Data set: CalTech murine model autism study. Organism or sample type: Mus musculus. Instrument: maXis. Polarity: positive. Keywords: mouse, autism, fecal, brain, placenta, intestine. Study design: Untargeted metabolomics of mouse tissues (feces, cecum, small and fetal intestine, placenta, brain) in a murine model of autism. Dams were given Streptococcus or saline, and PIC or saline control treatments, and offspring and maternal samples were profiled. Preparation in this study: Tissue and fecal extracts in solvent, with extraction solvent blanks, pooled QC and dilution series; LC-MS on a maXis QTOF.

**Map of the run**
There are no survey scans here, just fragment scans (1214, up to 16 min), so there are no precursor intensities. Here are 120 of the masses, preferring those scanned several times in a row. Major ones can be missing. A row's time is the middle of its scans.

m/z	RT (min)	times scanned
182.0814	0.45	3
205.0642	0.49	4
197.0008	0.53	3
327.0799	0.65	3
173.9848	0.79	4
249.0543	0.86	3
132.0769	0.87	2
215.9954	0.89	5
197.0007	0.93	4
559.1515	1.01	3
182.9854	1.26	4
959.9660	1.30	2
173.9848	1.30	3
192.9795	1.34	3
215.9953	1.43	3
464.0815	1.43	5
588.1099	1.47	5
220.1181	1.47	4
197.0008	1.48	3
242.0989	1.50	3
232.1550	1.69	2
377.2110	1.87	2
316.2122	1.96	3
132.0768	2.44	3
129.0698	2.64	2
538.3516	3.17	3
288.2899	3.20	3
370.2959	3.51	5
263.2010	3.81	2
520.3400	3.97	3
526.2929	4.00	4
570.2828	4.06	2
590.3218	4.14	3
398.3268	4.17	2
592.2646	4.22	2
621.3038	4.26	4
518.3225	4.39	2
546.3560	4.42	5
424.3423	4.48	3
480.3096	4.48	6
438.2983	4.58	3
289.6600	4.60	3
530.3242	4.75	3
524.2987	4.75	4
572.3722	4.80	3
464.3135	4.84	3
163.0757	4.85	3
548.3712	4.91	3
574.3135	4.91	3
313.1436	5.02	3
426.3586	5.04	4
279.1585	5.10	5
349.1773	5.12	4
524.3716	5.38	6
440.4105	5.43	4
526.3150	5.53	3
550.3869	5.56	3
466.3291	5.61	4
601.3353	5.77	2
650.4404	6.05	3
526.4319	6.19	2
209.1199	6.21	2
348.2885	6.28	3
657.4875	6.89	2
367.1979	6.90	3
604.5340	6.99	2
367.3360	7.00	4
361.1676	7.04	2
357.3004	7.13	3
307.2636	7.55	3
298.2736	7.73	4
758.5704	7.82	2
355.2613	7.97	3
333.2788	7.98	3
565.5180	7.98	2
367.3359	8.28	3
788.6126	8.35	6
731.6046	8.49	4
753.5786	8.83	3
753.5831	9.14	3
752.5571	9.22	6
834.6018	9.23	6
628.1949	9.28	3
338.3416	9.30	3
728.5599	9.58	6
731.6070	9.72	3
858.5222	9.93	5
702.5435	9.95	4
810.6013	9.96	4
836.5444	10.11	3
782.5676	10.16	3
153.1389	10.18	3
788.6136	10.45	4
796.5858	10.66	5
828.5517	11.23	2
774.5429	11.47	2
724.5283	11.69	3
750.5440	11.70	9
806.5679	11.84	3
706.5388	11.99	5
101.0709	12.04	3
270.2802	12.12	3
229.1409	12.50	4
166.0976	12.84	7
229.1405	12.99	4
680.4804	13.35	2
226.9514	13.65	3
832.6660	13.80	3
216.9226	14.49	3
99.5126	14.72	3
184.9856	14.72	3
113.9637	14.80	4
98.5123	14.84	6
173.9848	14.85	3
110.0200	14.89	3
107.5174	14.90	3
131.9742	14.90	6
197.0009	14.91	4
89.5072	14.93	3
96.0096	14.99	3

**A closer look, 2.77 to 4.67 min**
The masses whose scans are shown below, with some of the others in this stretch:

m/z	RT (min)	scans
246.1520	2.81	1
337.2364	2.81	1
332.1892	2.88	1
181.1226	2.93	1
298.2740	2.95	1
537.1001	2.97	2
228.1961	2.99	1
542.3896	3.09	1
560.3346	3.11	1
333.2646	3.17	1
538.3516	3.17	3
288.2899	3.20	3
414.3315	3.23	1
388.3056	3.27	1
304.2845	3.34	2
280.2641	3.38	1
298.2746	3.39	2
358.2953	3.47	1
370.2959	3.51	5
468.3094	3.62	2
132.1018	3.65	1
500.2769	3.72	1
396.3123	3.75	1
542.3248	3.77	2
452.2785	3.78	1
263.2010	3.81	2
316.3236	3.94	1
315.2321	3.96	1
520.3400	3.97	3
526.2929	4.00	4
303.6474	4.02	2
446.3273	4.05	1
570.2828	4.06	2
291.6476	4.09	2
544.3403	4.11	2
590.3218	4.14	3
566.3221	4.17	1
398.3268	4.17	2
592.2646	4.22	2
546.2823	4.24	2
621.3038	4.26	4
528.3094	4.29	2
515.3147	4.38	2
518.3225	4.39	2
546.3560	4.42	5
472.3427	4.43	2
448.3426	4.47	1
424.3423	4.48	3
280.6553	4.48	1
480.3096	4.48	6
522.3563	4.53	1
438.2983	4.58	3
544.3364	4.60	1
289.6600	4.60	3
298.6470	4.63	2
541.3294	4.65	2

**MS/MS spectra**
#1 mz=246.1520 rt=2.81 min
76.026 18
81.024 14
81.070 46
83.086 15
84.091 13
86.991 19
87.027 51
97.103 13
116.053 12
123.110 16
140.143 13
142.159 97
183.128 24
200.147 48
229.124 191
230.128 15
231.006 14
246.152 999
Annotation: C12H24NO2S+; most likely C12H23NO2S as [M+H]+. No structure assigned. This scan alone may not settle the call.
Peaks: 81.070 C6H9+; 83.086 C6H11+; 86.991 C3H3OS+; 87.027 C4H7S+; 116.053 C5H10NS+; 140.143 C9H18N+; 142.159 C9H20N+; 200.147 C11H22NS+ (CH2O2 lost); 246.152 C12H24NO2S+ (precursor)

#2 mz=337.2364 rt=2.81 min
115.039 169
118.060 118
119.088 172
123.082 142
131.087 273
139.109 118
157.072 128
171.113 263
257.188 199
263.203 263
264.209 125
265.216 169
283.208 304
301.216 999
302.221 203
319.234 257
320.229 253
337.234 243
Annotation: Tentative composition C20H33O4+.

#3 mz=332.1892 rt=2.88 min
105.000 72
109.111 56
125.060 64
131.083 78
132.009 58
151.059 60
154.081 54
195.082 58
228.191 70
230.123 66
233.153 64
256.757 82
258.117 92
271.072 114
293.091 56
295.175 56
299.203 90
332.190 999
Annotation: Formula: undetermined. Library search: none.

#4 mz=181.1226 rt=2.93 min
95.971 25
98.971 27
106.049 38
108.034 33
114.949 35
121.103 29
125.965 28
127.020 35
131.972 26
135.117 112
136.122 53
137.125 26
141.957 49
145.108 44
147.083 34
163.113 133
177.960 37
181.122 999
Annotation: C11H17O2+; most likely C11H16O2 as [M+H]+. No structure assigned.

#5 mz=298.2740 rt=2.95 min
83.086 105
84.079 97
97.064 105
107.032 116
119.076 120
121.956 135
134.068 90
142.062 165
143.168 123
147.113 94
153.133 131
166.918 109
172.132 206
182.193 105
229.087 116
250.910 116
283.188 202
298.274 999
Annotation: Tentative composition C18H36NO2+.

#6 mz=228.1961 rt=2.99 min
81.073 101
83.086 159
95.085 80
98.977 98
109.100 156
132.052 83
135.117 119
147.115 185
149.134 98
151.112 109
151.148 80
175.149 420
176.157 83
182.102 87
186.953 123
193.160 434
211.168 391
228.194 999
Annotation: Precursor loses H2O + NH3 to 193.160. Small ions: 151.148 C11H19+, 95.085 C7H11+, 83.086 C6H11+. Formula: undetermined. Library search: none.

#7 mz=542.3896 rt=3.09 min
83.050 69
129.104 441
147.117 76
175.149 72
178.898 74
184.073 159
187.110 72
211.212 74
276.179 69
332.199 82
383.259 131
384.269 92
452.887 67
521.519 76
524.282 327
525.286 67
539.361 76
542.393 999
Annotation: Small ions: 147.117 C11H15+, 83.050 C5H7O+. Formula: undetermined. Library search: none.

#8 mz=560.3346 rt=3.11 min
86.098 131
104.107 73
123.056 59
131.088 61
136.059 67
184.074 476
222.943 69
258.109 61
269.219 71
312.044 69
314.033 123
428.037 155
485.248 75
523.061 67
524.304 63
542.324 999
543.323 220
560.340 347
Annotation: Tentative composition C28H51NO8P+. Class: Glycerophospholipids.
Ranked candidates for C28H50NO8P [M+H]+: C=CCCCCC(C)CCCC=CC#CCCC(OC)C(=O)OCC(O)COP(=O)([O-])OCC[N+](C)(C)C (0.22); other (0.78)
Peaks: 104.107 C5H14NO+; 184.074 C5H15NO4P+; 542.324 C28H49NO7P+ (H2O lost); 560.340 C28H51NO8P+ (precursor)

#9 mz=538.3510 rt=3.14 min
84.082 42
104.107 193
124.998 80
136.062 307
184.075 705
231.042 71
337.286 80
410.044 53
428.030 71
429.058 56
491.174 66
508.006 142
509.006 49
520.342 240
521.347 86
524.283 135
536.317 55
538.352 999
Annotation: Probably LPC 18:1;O, C26H52NO8P, as [M+H]+.
Peaks: 84.082 C5H10N+; 104.107 C5H14NO+; 184.075 C12H10NO+; 231.042 C9H12O5P+; 337.286 C18H42O3P+; 520.342 C26H51NO7P+ (H2O lost); 538.352 C26H53NO8P+ (precursor)

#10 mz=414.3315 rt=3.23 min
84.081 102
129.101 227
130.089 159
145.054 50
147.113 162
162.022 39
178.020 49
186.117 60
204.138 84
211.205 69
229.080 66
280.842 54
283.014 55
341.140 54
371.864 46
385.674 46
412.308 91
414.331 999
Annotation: Small ions: 147.113 C6H15N2O2+, 84.081 C5H10N+. Possible markers: 84.081 (lysine or pipecolate immonium). Formula: undetermined. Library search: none.

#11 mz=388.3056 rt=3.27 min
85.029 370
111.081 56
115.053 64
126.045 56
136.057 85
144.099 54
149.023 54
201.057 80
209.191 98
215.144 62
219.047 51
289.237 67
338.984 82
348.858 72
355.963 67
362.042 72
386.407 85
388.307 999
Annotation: Tentative composition C21H42NO5+.

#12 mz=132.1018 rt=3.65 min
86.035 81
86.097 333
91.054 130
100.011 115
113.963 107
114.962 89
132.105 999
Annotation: Precursor loses CH2O2 to 86.097. Small ions: 86.097 C5H12N+. Possible markers: 86.097 (leucine or isoleucine immonium). Formula: undetermined. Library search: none.

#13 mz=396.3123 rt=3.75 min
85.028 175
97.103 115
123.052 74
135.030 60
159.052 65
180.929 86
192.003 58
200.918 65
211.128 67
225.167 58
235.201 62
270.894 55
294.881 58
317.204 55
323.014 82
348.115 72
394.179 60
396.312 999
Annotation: Tentative composition C23H42NO4+. This scan alone may not settle the call.

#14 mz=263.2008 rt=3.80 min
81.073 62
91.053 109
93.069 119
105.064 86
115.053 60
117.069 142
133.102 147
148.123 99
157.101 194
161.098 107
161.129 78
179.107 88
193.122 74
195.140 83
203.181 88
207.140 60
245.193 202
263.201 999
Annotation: Ion formula C17H27O2+; adduct and structure open.

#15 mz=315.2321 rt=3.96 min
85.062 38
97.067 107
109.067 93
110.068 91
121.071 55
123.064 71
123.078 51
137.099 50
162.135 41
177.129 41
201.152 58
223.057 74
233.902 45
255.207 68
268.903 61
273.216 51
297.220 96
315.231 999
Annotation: Tentative composition C21H31O2+.

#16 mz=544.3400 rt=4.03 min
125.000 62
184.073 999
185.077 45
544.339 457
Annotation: C28H51NO7P+; most likely C28H50NO7P as [M+H]+. No structure assigned. Class: Glycerophospholipids.
Peaks: 125.000 C2H6O4P+; 184.073 C5H15NO4P+; 544.339 C28H51NO7P+ (precursor)

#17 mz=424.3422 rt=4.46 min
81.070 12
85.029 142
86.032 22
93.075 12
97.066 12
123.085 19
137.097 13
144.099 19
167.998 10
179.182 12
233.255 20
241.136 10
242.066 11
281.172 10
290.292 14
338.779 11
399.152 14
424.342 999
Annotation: Ion formula C25H46NO4+; adduct and structure open. Class: Fatty Acyls.
Peaks: 81.070 C6H9+; 85.029 C4H5O2+; 97.066 C6H9O+; 424.342 C25H46NO4+ (precursor)

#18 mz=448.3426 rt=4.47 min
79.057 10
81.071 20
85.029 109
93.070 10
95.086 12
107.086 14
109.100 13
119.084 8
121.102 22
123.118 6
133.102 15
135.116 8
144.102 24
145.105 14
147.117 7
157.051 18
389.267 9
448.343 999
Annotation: Fragments are those of a acylcarnitine. Mass fits CAR 20:4, C27H45NO4, as [M+H]+.
Peaks: 81.071 C6H9+; 85.029 C4H5O2+; 93.070 C7H9+; 95.086 C7H11+; 107.086 C8H11+; 121.102 C9H13+; 123.118 C9H15+; 135.116 C10H15+; 144.102 C7H14NO2+; 147.117 C11H15+; 157.051 C7H9O4+; 448.343 C27H46NO4+ (precursor)

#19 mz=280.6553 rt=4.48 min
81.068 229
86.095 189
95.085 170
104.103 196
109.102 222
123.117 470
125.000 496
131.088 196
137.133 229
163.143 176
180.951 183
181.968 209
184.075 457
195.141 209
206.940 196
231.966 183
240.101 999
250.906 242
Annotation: Formula: undetermined. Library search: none.

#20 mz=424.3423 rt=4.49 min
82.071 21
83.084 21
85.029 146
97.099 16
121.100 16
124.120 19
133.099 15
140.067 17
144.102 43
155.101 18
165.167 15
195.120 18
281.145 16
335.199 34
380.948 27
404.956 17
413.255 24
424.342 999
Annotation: Ion formula C25H46NO4+; adduct and structure open.

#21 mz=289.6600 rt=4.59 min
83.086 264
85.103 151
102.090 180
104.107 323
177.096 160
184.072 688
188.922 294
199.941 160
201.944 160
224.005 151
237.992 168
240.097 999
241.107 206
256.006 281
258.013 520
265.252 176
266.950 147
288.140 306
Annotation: Small ions: 83.086 C6H11+. Formula: undetermined. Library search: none.

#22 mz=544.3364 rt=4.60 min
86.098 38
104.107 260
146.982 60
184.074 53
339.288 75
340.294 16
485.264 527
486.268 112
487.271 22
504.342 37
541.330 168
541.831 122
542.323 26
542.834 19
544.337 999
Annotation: C26H52NNaO7P+; most likely C26H52NO7P as [M+Na]+. No structure assigned. Class: Glycerophospholipids.
Peaks: 104.107 C5H14NO+; 146.982 C2H5NaO4P+; 339.288 C19H40NaO3+; 485.264 C23H43NaO7P+ (C3H9N lost); 544.337 C26H52NNaO7P+ (precursor)

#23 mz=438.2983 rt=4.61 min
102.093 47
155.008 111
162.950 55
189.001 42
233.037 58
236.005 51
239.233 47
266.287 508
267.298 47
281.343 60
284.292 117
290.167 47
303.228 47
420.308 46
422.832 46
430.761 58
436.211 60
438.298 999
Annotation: Tentative composition C21H45NO6P+.

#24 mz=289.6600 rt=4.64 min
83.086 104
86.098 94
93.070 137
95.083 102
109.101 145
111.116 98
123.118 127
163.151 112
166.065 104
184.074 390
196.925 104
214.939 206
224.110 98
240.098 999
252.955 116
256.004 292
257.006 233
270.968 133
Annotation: Small ions: 83.086 C6H11+. Formula: undetermined. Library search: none.

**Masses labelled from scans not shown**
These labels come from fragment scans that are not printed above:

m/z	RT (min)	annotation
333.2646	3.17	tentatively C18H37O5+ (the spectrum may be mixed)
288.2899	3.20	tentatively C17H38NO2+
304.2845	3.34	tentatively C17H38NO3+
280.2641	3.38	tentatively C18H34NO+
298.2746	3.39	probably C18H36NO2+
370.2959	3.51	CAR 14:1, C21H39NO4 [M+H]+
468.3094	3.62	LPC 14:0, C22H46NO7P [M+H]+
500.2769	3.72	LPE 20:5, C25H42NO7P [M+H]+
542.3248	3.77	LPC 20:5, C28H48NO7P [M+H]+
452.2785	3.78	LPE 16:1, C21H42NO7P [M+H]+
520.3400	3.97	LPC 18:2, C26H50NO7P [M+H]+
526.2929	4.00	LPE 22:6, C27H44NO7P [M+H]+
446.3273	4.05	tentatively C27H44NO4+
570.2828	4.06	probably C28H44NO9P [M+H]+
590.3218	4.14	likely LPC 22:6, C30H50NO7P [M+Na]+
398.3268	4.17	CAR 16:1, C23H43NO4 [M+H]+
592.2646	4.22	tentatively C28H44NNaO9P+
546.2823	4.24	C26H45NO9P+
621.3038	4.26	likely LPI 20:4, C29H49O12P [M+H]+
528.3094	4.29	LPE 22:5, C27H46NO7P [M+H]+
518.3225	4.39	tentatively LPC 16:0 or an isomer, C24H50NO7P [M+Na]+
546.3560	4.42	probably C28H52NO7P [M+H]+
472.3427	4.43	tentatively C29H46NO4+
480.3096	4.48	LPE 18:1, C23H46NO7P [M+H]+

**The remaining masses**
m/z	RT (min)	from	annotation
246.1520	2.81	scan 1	probably C12H23NO2S [M+H]+
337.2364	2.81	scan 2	tentatively C20H33O4+
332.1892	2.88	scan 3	unknown
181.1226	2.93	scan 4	probably C11H16O2 [M+H]+
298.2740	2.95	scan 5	tentatively C18H36NO2+
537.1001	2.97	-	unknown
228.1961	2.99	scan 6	unknown
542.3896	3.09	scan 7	unknown
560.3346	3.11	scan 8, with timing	tentatively C28H51NO8P+, though it may just be [M+Na]+ of the molecule that gives 538.3516 (likely LPC 18:1;O)
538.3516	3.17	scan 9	likely LPC 18:1;O, C26H52NO8P [M+H]+
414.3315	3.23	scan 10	unknown
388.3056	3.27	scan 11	tentatively C21H42NO5+
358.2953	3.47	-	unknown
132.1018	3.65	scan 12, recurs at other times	unknown (perhaps background, or a peak's tail)
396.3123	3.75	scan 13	tentatively C23H42NO4+
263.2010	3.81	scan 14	probably C17H27O2+
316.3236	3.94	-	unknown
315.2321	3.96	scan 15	tentatively C21H31O2+
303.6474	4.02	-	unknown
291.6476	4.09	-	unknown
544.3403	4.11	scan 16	probably C28H50NO7P [M+H]+
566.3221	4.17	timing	probably [M+Na]+ of the molecule that gives 544.3403 (C28H50NO7P)
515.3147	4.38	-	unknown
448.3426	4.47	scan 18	CAR 20:4, C27H45NO4 [M+H]+
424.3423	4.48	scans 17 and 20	C25H46NO4+
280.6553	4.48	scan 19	unknown
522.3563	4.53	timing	probably [M+H]+ of the molecule that gives 544.3364 (C26H52NO7P)
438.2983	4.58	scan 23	tentatively C21H45NO6P+
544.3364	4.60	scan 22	probably C26H52NO7P [M+Na]+
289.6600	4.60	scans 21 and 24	unknown
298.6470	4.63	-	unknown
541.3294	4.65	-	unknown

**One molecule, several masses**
- At 4.11 min, 2 masses probably come from one molecule, C28H50NO7P: 544.3403 [M+H]+ and 566.3221 [M+Na]+.
- At 4.60 min, 2 masses probably come from one molecule, C26H52NO7P: 544.3364 [M+Na]+ and 522.3563 [M+H]+.